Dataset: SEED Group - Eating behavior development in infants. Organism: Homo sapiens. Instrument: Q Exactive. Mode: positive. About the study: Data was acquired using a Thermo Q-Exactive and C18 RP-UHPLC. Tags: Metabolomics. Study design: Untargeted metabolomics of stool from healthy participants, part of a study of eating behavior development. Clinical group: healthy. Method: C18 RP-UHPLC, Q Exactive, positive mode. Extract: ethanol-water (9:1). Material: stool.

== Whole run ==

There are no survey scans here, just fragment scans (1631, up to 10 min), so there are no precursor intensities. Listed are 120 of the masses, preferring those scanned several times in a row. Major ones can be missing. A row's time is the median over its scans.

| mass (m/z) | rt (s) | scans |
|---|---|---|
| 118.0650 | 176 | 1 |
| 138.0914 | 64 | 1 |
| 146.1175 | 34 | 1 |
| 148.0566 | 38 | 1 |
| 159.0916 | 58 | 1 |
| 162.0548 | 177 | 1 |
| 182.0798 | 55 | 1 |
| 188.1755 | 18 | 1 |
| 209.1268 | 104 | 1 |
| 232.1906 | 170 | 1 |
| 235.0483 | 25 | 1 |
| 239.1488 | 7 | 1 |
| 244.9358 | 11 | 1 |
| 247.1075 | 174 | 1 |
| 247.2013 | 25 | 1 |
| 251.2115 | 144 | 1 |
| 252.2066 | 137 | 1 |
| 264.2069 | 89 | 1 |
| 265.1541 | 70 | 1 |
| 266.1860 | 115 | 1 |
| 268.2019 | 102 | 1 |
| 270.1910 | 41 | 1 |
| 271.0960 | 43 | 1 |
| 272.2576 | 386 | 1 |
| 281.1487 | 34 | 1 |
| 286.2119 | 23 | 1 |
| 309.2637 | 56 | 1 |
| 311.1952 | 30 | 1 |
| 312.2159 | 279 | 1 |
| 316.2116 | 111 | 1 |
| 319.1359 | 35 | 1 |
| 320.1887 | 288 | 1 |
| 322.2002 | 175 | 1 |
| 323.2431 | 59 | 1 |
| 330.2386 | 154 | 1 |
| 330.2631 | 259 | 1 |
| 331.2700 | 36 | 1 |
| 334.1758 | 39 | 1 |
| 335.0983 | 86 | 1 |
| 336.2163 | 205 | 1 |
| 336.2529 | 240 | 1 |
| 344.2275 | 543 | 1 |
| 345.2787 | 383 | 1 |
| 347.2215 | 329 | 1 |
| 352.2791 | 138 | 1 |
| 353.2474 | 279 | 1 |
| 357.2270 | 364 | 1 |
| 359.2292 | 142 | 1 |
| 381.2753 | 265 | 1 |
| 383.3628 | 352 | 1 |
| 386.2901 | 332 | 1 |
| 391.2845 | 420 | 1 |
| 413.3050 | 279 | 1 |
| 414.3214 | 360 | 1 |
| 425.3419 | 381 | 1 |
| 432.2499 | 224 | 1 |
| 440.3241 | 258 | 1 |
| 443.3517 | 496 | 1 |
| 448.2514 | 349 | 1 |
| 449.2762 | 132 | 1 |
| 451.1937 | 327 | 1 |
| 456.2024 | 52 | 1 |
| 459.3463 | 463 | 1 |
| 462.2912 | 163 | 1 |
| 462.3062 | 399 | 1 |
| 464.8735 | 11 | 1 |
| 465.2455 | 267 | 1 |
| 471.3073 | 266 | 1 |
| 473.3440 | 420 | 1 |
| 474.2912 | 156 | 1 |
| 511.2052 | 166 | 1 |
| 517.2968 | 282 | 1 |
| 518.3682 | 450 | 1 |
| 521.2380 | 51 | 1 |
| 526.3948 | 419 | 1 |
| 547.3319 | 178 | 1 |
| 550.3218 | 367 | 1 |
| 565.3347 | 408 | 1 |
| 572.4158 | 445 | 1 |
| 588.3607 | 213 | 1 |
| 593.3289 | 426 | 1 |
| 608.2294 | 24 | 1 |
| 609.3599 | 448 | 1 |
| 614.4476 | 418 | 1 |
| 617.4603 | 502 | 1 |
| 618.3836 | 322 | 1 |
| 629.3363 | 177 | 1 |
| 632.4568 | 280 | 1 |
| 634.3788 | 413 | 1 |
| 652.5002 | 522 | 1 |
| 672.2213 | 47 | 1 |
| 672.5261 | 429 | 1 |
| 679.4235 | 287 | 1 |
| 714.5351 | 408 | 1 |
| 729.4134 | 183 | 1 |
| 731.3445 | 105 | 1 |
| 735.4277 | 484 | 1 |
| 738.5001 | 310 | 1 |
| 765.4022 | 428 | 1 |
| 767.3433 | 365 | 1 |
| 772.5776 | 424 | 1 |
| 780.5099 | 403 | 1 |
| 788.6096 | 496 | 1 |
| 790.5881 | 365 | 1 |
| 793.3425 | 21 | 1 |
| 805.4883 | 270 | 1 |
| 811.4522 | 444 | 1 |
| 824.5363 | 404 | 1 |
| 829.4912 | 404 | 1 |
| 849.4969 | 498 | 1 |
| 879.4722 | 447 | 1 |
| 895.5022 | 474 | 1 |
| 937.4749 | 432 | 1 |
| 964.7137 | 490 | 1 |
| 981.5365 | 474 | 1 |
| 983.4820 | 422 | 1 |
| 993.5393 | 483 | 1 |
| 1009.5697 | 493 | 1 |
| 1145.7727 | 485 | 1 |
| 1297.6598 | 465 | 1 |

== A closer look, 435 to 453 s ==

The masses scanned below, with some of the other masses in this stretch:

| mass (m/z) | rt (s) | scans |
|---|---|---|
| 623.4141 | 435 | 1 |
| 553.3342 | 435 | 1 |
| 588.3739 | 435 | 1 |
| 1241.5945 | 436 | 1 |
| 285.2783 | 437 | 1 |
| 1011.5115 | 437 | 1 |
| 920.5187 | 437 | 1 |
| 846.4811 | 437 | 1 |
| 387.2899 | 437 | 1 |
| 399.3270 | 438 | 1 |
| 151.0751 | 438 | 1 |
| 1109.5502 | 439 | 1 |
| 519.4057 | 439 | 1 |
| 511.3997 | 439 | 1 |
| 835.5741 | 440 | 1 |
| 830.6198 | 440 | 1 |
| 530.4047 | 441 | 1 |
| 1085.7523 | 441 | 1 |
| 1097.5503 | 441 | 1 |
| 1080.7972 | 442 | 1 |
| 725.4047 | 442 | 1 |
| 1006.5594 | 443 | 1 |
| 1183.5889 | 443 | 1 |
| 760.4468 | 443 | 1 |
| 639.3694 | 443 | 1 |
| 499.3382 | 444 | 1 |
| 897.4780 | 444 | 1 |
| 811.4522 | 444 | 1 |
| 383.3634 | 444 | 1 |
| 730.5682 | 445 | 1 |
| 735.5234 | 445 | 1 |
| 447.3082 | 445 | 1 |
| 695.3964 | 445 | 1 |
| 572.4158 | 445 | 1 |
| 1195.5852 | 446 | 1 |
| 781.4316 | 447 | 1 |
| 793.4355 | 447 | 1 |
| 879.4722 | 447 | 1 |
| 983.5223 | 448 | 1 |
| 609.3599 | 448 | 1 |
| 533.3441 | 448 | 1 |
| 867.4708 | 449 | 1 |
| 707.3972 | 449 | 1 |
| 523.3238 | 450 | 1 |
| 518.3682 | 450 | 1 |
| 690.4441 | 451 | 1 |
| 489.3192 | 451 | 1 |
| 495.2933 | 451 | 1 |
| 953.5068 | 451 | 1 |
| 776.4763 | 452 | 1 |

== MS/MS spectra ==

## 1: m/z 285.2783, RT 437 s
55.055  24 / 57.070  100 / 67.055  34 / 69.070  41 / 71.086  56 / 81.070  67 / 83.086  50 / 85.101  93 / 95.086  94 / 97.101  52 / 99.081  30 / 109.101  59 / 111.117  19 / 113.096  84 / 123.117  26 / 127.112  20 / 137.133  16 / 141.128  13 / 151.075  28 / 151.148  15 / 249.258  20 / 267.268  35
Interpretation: C18H37O2+; most likely C18H36O2 as [M+H]+. No structure assigned.
Peak formulas, by exact mass:
- m/z 55.055 C4H7+
- m/z 57.070 C4H9+
- m/z 67.055 C5H7+
- m/z 69.070 C5H9+
- m/z 71.086 C5H11+
- m/z 81.070 C6H9+
- m/z 83.086 C6H11+
- m/z 85.101 C6H13+
- m/z 95.086 C7H11+
- m/z 97.101 C7H13+
- m/z 99.081 C6H11O+
- m/z 109.101 C8H13+
- m/z 111.117 C8H15+
- m/z 113.096 C7H13O+
- m/z 123.117 C9H15+
- m/z 127.112 C8H15O+
- m/z 137.133 C10H17+
- m/z 141.128 C9H17O+
- m/z 151.148 C11H19+
- m/z 249.258 C18H33+ loss of 2 H2O
- m/z 267.268 C18H35O+ loss of H2O

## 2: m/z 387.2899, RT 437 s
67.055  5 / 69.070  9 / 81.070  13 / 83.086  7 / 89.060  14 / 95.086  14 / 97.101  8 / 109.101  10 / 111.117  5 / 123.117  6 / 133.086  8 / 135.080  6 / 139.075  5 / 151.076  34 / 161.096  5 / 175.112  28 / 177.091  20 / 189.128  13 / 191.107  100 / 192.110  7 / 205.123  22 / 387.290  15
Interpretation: The ion is C25H39O3+.
Peak formulas, by exact mass:
- m/z 67.055 C5H7+
- m/z 69.070 C5H9+
- m/z 81.070 C6H9+
- m/z 83.086 C6H11+
- m/z 95.086 C7H11+
- m/z 97.101 C7H13+
- m/z 109.101 C8H13+
- m/z 111.117 C8H15+
- m/z 123.117 C9H15+
- m/z 135.080 C9H11O+
- m/z 139.075 C8H11O2+
- m/z 151.076 C9H11O2+
- m/z 161.096 C11H13O+
- m/z 175.112 C12H15O+
- m/z 177.091 C11H13O2+
- m/z 189.128 C13H17O+
- m/z 191.107 C12H15O2+
- m/z 205.123 C13H17O2+
- m/z 387.290 precursor

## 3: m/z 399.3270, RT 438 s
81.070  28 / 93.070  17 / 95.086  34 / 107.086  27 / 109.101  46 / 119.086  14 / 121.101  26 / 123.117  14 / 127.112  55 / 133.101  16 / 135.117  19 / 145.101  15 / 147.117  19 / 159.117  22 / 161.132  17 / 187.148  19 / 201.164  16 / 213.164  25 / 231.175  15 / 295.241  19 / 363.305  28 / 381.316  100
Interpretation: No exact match. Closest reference: 24-oxocholesterol (LMST01010133), CC(C)C(=O)CCC(C)C1CCC2C3CC=C4CC(O)CCC4(C)C3CCC12C ([M+H-H2O]+ 383.3308), shifted by +15.9949 (+O). (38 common, 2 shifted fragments) That gives C27H43O2+. Suggests an extra oxygen (hydroxylated or oxidized form). The link is tentative.
Peak formulas, by exact mass:
- m/z 81.070 C6H9+
- m/z 93.070 C7H9+
- m/z 95.086 C7H11+
- m/z 107.086 C8H11+
- m/z 109.101 C8H13+
- m/z 119.086 C9H11+
- m/z 123.117 C9H15+
- m/z 127.112 C8H15O+
- m/z 135.117 C10H15+
- m/z 145.101 C11H13+
- m/z 147.117 C11H15+
- m/z 159.117 C12H15+
- m/z 161.132 C12H17+
- m/z 187.148 C14H19+
- m/z 201.164 C15H21+
- m/z 213.164 C16H21+
- m/z 231.175 C16H23O+
- m/z 381.316 C27H41O+ loss of H2O

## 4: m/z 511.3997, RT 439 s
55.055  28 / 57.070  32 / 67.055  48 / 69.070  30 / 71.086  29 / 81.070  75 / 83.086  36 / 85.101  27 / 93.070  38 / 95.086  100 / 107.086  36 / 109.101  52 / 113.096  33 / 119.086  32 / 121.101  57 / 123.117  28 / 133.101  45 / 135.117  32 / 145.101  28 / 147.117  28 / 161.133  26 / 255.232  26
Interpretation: Ion formula probably C30H55O6+.
Peak formulas, by exact mass:
- m/z 55.055 C4H7+
- m/z 57.070 C4H9+
- m/z 67.055 C5H7+
- m/z 69.070 C5H9+
- m/z 71.086 C5H11+
- m/z 81.070 C6H9+
- m/z 83.086 C6H11+
- m/z 85.101 C6H13+
- m/z 93.070 C7H9+
- m/z 95.086 C7H11+
- m/z 107.086 C8H11+
- m/z 109.101 C8H13+
- m/z 113.096 C7H13O+
- m/z 119.086 C9H11+
- m/z 123.117 C9H15+
- m/z 135.117 C10H15+
- m/z 145.101 C11H13+
- m/z 147.117 C11H15+
- m/z 161.133 C12H17+
- m/z 255.232 C16H31O2+

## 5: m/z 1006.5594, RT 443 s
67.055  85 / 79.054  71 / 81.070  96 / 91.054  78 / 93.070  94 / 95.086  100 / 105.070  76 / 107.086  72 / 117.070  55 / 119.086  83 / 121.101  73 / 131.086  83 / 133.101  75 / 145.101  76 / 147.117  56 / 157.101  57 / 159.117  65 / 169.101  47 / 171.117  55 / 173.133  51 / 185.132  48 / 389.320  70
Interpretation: C49H84NO20+; most likely C49H80O20 as [M+NH4]+. No structure assigned.
Peak formulas, by exact mass:
- m/z 67.055 C5H7+
- m/z 79.054 C6H7+
- m/z 81.070 C6H9+
- m/z 91.054 C7H7+
- m/z 93.070 C7H9+
- m/z 95.086 C7H11+
- m/z 105.070 C8H9+
- m/z 107.086 C8H11+
- m/z 117.070 C9H9+
- m/z 119.086 C9H11+
- m/z 131.086 C10H11+
- m/z 145.101 C11H13+
- m/z 147.117 C11H15+
- m/z 157.101 C12H13+
- m/z 159.117 C12H15+
- m/z 169.101 C13H13+
- m/z 171.117 C13H15+
- m/z 173.133 C13H17+
- m/z 185.132 C14H17+
- m/z 389.320 C29H41+

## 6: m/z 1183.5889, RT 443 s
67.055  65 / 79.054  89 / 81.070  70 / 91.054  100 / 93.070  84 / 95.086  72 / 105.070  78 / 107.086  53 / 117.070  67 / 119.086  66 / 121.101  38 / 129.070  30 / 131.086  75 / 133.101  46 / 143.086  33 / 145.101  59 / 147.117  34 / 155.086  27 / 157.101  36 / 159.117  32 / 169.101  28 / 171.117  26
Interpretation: Small ions: 171.117 C13H15+, 169.101 C13H13+, 159.117 C12H15+, 157.101 C12H13+, 155.086 C12H11+, 147.117 C11H15+, 145.101 C11H13+, 143.086 C11H11+, 131.086 C10H11+, 129.070 C10H9+, 119.086 C9H11+, 117.070 C9H9+, 107.086 C8H11+, 105.070 C8H9+, 95.086 C7H11+, 93.070 C7H9+, 91.054 C7H7+, 81.070 C6H9+, 79.054 C6H7+, 67.055 C5H7+. No confident formula. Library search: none.

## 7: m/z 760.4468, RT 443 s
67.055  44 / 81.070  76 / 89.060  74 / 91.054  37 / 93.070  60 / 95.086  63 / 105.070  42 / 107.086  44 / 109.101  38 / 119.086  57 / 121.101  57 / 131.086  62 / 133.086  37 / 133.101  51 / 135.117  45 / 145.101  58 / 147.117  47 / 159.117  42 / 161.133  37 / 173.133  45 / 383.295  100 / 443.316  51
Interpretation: Small ions: 173.133 C13H17+, 161.133 C12H17+, 159.117 C12H15+, 147.117 C11H15+, 145.101 C11H13+, 135.117 C10H15+, 131.086 C10H11+, 119.086 C9H11+, 109.101 C8H13+, 107.086 C8H11+, 105.070 C8H9+, 95.086 C7H11+, 93.070 C7H9+, 91.054 C7H7+, 89.060 C4H9O2+, 81.070 C6H9+, 67.055 C5H7+. No confident formula. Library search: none.

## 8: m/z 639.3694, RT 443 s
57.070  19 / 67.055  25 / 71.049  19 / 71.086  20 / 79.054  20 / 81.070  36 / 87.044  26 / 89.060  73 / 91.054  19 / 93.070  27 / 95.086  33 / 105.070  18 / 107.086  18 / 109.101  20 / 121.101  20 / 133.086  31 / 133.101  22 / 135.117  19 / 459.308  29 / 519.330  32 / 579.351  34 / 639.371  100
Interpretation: Mass differences fit C2H4O2 to 579.351, C6H12O6 to 459.308. Small ions: 135.117 C10H15+, 109.101 C8H13+, 107.086 C8H11+, 105.070 C8H9+, 95.086 C7H11+, 93.070 C7H9+, 91.054 C7H7+, 89.060 C4H9O2+, 87.044 C4H7O2+, 81.070 C6H9+, 79.054 C6H7+, 71.086 C5H11+, 71.049 C4H7O+, 67.055 C5H7+, 57.070 C4H9+. Tentative formulas, best first: C32H56NaO11+ 0.15. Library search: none.

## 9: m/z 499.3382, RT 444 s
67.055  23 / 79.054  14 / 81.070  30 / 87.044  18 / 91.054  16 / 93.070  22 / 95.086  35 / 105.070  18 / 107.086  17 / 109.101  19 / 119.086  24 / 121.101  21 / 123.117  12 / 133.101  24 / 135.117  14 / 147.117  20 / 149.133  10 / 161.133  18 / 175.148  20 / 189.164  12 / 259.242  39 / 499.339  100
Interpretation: Ion formula probably C29H48NaO5+. Another ion of the same compound would help confirm this.
Peak formulas, by exact mass:
- m/z 67.055 C5H7+
- m/z 79.054 C6H7+
- m/z 81.070 C6H9+
- m/z 87.044 C4H7O2+
- m/z 91.054 C7H7+
- m/z 93.070 C7H9+
- m/z 95.086 C7H11+
- m/z 105.070 C8H9+
- m/z 107.086 C8H11+
- m/z 109.101 C8H13+
- m/z 119.086 C9H11+
- m/z 123.117 C9H15+
- m/z 135.117 C10H15+
- m/z 147.117 C11H15+
- m/z 149.133 C11H17+
- m/z 161.133 C12H17+
- m/z 175.148 C13H19+
- m/z 189.164 C14H21+
- m/z 259.242 C19H31+
- m/z 499.339 precursor

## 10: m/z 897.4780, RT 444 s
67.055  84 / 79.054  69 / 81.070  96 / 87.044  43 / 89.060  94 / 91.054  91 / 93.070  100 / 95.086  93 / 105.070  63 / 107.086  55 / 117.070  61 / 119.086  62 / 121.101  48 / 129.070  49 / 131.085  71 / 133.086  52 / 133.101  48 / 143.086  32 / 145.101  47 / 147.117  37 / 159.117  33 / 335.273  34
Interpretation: Level 4: C46H72O17 | [M+H]+.
Peak formulas, by exact mass:
- m/z 67.055 C5H7+
- m/z 79.054 C6H7+
- m/z 81.070 C6H9+
- m/z 87.044 C4H7O2+
- m/z 89.060 C4H9O2+
- m/z 91.054 C7H7+
- m/z 93.070 C7H9+
- m/z 95.086 C7H11+
- m/z 105.070 C8H9+
- m/z 107.086 C8H11+
- m/z 117.070 C9H9+
- m/z 119.086 C9H11+
- m/z 129.070 C10H9+
- m/z 131.085 C10H11+
- m/z 143.086 C11H11+
- m/z 145.101 C11H13+
- m/z 147.117 C11H15+
- m/z 159.117 C12H15+
- m/z 335.273 C25H35+

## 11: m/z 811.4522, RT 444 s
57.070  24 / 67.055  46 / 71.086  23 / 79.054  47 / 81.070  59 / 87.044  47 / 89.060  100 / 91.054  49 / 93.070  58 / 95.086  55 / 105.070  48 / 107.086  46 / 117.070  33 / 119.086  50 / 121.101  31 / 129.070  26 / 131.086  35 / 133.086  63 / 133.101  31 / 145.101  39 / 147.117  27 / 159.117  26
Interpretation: Small ions: 159.117 C12H15+, 147.117 C11H15+, 145.101 C11H13+, 131.086 C10H11+, 129.070 C10H9+, 119.086 C9H11+, 117.070 C9H9+, 107.086 C8H11+, 105.070 C8H9+, 95.086 C7H11+, 93.070 C7H9+, 91.054 C7H7+, 89.060 C4H9O2+, 87.044 C4H7O2+, 81.070 C6H9+, 79.054 C6H7+, 71.086 C5H11+, 67.055 C5H7+, 57.070 C4H9+. No confident formula. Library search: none.

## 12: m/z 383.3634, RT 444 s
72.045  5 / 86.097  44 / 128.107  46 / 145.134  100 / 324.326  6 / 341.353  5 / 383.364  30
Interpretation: C23H47N2O2+; most likely C23H46N2O2 as [M+H]+. No structure assigned.
Peak formulas, by exact mass:
- m/z 72.045 C3H6NO+
- m/z 86.097 C5H12N+
- m/z 128.107 C7H14NO+
- m/z 145.134 C7H17N2O+
- m/z 324.326 C21H42NO+ loss of C2H5NO
- m/z 341.353 C21H45N2O+ loss of C2H2O
- m/z 383.364 precursor
Candidates for C23H46N2O2 [M+H]+, with the chance of each:
- CCCCCCCCCCCCCCCC(=O)NCCCCCNC(C)=O (in silico), p=19%
- other, p=81%

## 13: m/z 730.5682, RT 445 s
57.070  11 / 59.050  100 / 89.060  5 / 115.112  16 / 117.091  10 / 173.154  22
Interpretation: C37H80NO12+; most likely C37H76O12 as [M+NH4]+. No structure assigned.
Peak formulas, by exact mass:
- m/z 57.070 C4H9+
- m/z 59.050 C3H7O+
- m/z 89.060 C4H9O2+
- m/z 115.112 C7H15O+
- m/z 117.091 C6H13O2+
- m/z 173.154 C10H21O2+
Candidates for C37H76O12 [M+NH4]+, with the chance of each:
- CCCCOCC(C)OCC(C)OCC(C)OCC(C)OCC(C)OCC(C)OCC(C)OCC(C)OCC(C)OCC(C)OCC(C)O, p=20%
- CCCCOC(C)COC(C)COC(C)COC(C)COC(C)COC(C)COC(C)COC(C)COC(C)COC(C)COC(C)CO, p=11%
- other, p=69%

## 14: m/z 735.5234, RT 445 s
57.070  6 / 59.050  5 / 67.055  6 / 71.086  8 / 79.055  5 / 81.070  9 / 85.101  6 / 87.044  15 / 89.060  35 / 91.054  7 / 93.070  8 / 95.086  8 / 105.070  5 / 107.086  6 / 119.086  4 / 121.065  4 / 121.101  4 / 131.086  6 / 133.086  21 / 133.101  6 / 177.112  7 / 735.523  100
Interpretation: Elutes with scan 13, and together they fit one molecule, C37H76O12, as [M+NH4]+ there and [M+Na]+ here. The ion is then C37H76NaO12+.
Peak formulas, by exact mass:
- m/z 57.070 C4H9+
- m/z 59.050 C3H7O+
- m/z 67.055 C5H7+
- m/z 71.086 C5H11+
- m/z 79.055 C6H7+
- m/z 81.070 C6H9+
- m/z 85.101 C6H13+
- m/z 87.044 C4H7O2+
- m/z 89.060 C4H9O2+
- m/z 91.054 C7H7+
- m/z 93.070 C7H9+
- m/z 95.086 C7H11+
- m/z 105.070 C8H9+
- m/z 107.086 C8H11+
- m/z 119.086 C9H11+
- m/z 121.065 C8H9O+
- m/z 131.086 C10H11+
- m/z 177.112 C8H17O4+
- m/z 735.523 precursor

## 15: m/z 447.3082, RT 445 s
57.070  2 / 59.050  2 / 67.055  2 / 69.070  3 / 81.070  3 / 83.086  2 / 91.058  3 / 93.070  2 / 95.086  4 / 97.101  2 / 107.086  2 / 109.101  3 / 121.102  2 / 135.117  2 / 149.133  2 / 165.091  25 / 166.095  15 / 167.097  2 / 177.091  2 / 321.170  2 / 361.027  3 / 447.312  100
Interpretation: Small ions: 149.133 C11H17+, 135.117 C10H15+, 109.101 C8H13+, 107.086 C8H11+, 97.101 C7H13+, 95.086 C7H11+, 93.070 C7H9+, 83.086 C6H11+, 81.070 C6H9+, 69.070 C5H9+, 67.055 C5H7+, 59.050 C3H7O+, 57.070 C4H9+. No confident formula. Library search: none.

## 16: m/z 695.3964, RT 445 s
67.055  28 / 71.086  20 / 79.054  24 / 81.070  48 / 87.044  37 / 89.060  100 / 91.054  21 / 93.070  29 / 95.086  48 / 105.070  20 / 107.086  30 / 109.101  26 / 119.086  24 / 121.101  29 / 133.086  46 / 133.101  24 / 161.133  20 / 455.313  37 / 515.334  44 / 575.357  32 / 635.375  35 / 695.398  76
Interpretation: Mass differences fit C2H4O2 to 635.375, C6H12O6 to 515.334. Small ions: 161.133 C12H17+, 119.086 C9H11+, 109.101 C8H13+, 107.086 C8H11+, 105.070 C8H9+, 95.086 C7H11+, 93.070 C7H9+, 91.054 C7H7+, 89.060 C4H9O2+, 87.044 C4H7O2+, 81.070 C6H9+, 79.054 C6H7+, 71.086 C5H11+, 67.055 C5H7+. Tentative formulas, best first: C32H59N2O14+ 0.21. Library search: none.

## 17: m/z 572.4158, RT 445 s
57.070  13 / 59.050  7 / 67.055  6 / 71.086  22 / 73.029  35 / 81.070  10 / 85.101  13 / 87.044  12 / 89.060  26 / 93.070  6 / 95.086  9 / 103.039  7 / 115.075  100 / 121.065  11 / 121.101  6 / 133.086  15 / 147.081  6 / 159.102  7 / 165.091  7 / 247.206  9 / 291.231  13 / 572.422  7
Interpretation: C31H58NO8+; most likely C31H54O8 as [M+NH4]+. No structure assigned.
Peak formulas, by exact mass:
- m/z 57.070 C4H9+
- m/z 59.050 C3H7O+
- m/z 67.055 C5H7+
- m/z 71.086 C5H11+
- m/z 73.029 C3H5O2+
- m/z 81.070 C6H9+
- m/z 85.101 C6H13+
- m/z 87.044 C4H7O2+
- m/z 93.070 C7H9+
- m/z 95.086 C7H11+
- m/z 103.039 C4H7O3+
- m/z 115.075 C6H11O2+
- m/z 121.065 C8H9O+
- m/z 147.081 C10H11O+
- m/z 159.102 C8H15O3+
- m/z 165.091 C10H13O2+
- m/z 247.206 C17H27O+
- m/z 291.231 C19H31O2+
- m/z 572.422 precursor
Candidates for C31H54O8 [M+NH4]+, with the chance of each:
- CCCCCCCCCc1ccc(OCCOCCOCCOCCOCCOCCOC(=O)CCC)cc1, p=20%
- C=COCCOCCOCCOCCOCCOCCOCCOc1ccc(CCCCCCCCC)cc1, p=7%
- other, p=73%

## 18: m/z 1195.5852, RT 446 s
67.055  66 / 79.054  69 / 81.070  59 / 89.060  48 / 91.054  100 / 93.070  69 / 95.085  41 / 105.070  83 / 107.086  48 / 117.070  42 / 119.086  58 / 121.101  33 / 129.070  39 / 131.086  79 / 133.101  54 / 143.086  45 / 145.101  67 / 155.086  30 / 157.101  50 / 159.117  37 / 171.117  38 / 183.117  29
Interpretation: Small ions: 171.117 C13H15+, 159.117 C12H15+, 157.101 C12H13+, 155.086 C12H11+, 145.101 C11H13+, 143.086 C11H11+, 131.086 C10H11+, 129.070 C10H9+, 119.086 C9H11+, 117.070 C9H9+, 107.086 C8H11+, 105.070 C8H9+, 95.085 C7H11+, 93.070 C7H9+, 91.054 C7H7+, 89.060 C4H9O2+, 81.070 C6H9+, 79.054 C6H7+, 67.055 C5H7+. No confident formula. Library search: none.

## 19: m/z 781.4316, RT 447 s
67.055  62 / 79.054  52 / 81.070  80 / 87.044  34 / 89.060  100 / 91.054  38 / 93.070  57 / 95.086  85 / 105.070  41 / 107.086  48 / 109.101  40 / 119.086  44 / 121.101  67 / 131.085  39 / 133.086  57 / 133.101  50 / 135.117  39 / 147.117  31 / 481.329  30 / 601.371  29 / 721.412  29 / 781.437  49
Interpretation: Mass differences fit C2H4O2 to 721.412, C6H12O6 to 601.371. Small ions: 147.117 C11H15+, 135.117 C10H15+, 131.085 C10H11+, 119.086 C9H11+, 109.101 C8H13+, 107.086 C8H11+, 105.070 C8H9+, 95.086 C7H11+, 93.070 C7H9+, 91.054 C7H7+, 89.060 C4H9O2+, 87.044 C4H7O2+, 81.070 C6H9+, 79.054 C6H7+, 67.055 C5H7+. No confident formula. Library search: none.

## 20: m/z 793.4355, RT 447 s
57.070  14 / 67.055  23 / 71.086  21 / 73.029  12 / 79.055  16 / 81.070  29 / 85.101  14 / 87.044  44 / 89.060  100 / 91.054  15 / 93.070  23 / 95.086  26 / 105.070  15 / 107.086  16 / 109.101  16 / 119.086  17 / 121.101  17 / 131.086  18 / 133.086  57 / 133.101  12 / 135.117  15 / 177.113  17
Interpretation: Small ions: 135.117 C10H15+, 131.086 C10H11+, 119.086 C9H11+, 109.101 C8H13+, 107.086 C8H11+, 105.070 C8H9+, 95.086 C7H11+, 93.070 C7H9+, 91.054 C7H7+, 89.060 C4H9O2+, 87.044 C4H7O2+, 85.101 C6H13+, 81.070 C6H9+, 79.055 C6H7+, 73.029 C3H5O2+, 71.086 C5H11+, 67.055 C5H7+, 57.070 C4H9+. No confident formula. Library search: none.

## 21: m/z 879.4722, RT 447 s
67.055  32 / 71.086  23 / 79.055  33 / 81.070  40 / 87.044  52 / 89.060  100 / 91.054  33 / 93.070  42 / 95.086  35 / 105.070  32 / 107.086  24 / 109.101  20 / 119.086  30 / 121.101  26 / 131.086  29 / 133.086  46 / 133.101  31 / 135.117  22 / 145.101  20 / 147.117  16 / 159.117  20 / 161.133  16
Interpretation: Ion formula probably C44H72NaO16+. Another ion of the same compound would help confirm this.
Peak formulas, by exact mass:
- m/z 67.055 C5H7+
- m/z 71.086 C5H11+
- m/z 79.055 C6H7+
- m/z 81.070 C6H9+
- m/z 87.044 C4H7O2+
- m/z 89.060 C4H9O2+
- m/z 91.054 C7H7+
- m/z 93.070 C7H9+
- m/z 95.086 C7H11+
- m/z 105.070 C8H9+
- m/z 107.086 C8H11+
- m/z 109.101 C8H13+
- m/z 119.086 C9H11+
- m/z 131.086 C10H11+
- m/z 135.117 C10H15+
- m/z 145.101 C11H13+
- m/z 147.117 C11H15+
- m/z 159.117 C12H15+
- m/z 161.133 C12H17+

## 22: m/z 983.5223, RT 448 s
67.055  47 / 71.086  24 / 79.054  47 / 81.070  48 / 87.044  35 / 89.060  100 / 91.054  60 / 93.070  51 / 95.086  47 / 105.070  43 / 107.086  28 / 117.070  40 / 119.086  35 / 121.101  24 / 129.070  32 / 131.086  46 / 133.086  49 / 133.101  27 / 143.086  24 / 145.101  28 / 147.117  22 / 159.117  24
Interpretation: Small ions: 159.117 C12H15+, 147.117 C11H15+, 145.101 C11H13+, 143.086 C11H11+, 131.086 C10H11+, 129.070 C10H9+, 119.086 C9H11+, 117.070 C9H9+, 107.086 C8H11+, 105.070 C8H9+, 95.086 C7H11+, 93.070 C7H9+, 91.054 C7H7+, 89.060 C4H9O2+, 87.044 C4H7O2+, 81.070 C6H9+, 79.054 C6H7+, 71.086 C5H11+, 67.055 C5H7+. No confident formula. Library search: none.

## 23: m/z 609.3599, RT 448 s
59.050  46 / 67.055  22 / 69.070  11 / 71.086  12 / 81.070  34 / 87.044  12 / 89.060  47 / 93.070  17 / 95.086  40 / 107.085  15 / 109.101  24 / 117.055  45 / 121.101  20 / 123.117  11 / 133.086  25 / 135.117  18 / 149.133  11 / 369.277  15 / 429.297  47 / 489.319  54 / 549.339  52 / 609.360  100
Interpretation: Mass differences fit C2H4O2 to 549.339, C6H12O6 to 429.297. Small ions: 149.133 C11H17+, 135.117 C10H15+, 123.117 C9H15+, 117.055 C5H9O3+, 109.101 C8H13+, 107.085 C8H11+, 95.086 C7H11+, 93.070 C7H9+, 89.060 C4H9O2+, 87.044 C4H7O2+, 81.070 C6H9+, 71.086 C5H11+, 69.070 C5H9+, 67.055 C5H7+, 59.050 C3H7O+. Tentative formulas, best first: C31H54NaO10+ 0.22. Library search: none.

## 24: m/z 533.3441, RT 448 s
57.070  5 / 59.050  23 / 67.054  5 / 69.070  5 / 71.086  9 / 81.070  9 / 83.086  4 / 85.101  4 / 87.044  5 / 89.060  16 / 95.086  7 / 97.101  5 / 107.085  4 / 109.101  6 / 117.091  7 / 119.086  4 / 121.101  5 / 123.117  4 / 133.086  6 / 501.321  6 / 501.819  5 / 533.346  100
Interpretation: Ion formula probably C29H50NaO7+. Another ion of the same compound would help confirm this.
Peak formulas, by exact mass:
- m/z 57.070 C4H9+
- m/z 59.050 C3H7O+
- m/z 67.054 C5H7+
- m/z 69.070 C5H9+
- m/z 71.086 C5H11+
- m/z 81.070 C6H9+
- m/z 83.086 C6H11+
- m/z 85.101 C6H13+
- m/z 87.044 C4H7O2+
- m/z 95.086 C7H11+
- m/z 97.101 C7H13+
- m/z 107.085 C8H11+
- m/z 109.101 C8H13+
- m/z 117.091 C6H13O2+
- m/z 119.086 C9H11+
- m/z 123.117 C9H15+
- m/z 501.321 C28H46NaO6+ loss of CH4O
- m/z 533.346 precursor

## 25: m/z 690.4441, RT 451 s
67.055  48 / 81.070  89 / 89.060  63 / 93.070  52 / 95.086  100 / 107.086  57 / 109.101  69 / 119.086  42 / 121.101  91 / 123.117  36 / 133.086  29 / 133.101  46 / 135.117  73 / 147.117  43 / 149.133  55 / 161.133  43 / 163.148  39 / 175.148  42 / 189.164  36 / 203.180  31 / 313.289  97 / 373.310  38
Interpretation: Best formula C35H60O12 as [M+NH4]+; not identified further.
Peak formulas, by exact mass:
- m/z 67.055 C5H7+
- m/z 81.070 C6H9+
- m/z 89.060 C4H9O2+
- m/z 93.070 C7H9+
- m/z 95.086 C7H11+
- m/z 107.086 C8H11+
- m/z 109.101 C8H13+
- m/z 119.086 C9H11+
- m/z 123.117 C9H15+
- m/z 135.117 C10H15+
- m/z 147.117 C11H15+
- m/z 149.133 C11H17+
- m/z 161.133 C12H17+
- m/z 163.148 C12H19+
- m/z 175.148 C13H19+
- m/z 189.164 C14H21+
- m/z 203.180 C15H23+
- m/z 313.289 C23H37+
- m/z 373.310 C25H41O2+

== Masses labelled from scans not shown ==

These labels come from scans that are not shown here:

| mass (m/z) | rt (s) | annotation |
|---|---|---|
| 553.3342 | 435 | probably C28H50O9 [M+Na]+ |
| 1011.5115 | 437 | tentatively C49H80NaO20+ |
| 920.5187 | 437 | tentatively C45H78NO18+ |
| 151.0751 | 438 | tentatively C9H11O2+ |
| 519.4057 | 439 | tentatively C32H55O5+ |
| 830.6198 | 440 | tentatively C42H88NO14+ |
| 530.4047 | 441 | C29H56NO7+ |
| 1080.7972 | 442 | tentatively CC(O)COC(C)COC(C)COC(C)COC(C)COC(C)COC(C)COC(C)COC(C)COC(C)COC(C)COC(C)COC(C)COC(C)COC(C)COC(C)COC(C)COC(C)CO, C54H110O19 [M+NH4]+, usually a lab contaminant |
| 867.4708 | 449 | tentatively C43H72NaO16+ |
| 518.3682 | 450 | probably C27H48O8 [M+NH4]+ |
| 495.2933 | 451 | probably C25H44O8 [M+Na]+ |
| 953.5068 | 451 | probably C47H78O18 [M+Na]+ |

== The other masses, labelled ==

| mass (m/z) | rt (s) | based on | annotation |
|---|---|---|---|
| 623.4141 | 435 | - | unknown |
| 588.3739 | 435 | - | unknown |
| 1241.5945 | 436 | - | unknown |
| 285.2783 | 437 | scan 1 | probably C18H36O2 [M+H]+ |
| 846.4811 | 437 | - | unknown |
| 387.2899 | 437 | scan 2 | C25H39O3+ |
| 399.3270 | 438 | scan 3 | C27H43O2+ |
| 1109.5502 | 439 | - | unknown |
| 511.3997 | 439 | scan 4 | tentatively C30H55O6+ |
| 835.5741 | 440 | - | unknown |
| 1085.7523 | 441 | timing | probably [M+Na]+ of the molecule that gives 1080.7972 (C54H110O19), usually a lab contaminant |
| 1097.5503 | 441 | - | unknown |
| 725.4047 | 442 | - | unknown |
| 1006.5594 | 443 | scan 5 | probably C49H80O20 [M+NH4]+ |
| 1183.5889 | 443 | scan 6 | unknown |
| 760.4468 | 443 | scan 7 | unknown |
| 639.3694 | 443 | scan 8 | unknown |
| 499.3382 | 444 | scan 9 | tentatively C29H48NaO5+ |
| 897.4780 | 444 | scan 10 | probably C46H72O17 [M+H]+ |
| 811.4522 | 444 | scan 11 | unknown |
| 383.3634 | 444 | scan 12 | probably C23H46N2O2 [M+H]+ |
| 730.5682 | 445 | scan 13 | probably C37H76O12 [M+NH4]+ |
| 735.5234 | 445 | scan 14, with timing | probably [M+Na]+ of the molecule that gives 730.5682 (C37H76O12) |
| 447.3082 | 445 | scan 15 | unknown |
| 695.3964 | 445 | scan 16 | unknown |
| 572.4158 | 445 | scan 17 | probably C31H54O8 [M+NH4]+ |
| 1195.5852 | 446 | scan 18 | unknown |
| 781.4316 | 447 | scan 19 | unknown |
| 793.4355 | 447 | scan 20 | unknown |
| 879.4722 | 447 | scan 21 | tentatively C44H72NaO16+ |
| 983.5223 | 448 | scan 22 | unknown |
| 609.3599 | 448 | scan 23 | unknown |
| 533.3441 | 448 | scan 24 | tentatively C29H50NaO7+ |
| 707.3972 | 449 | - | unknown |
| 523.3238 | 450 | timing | probably [M+Na]+ of the molecule that gives 518.3682 (C27H48O8) |
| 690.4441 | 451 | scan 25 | probably C35H60O12 [M+NH4]+ |
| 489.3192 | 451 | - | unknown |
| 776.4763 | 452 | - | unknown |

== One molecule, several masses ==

- At 442 s, 2 masses probably come from one molecule, tentatively CC(O)COC(C)COC(C)COC(C)COC(C)COC(C)COC(C)COC(C)COC(C)COC(C)COC(C)COC(C)COC(C)COC(C)COC(C)COC(C)COC(C)COC(C)CO (C54H110O19), usually a lab contaminant: 1080.7972 [M+NH4]+ and 1085.7523 [M+Na]+.
- At 445 s, 2 masses probably come from one molecule, C37H76O12: 730.5682 [M+NH4]+ and 735.5234 [M+Na]+.
- At 450 s, 2 masses probably come from one molecule, C27H48O8: 518.3682 [M+NH4]+ and 523.3238 [M+Na]+.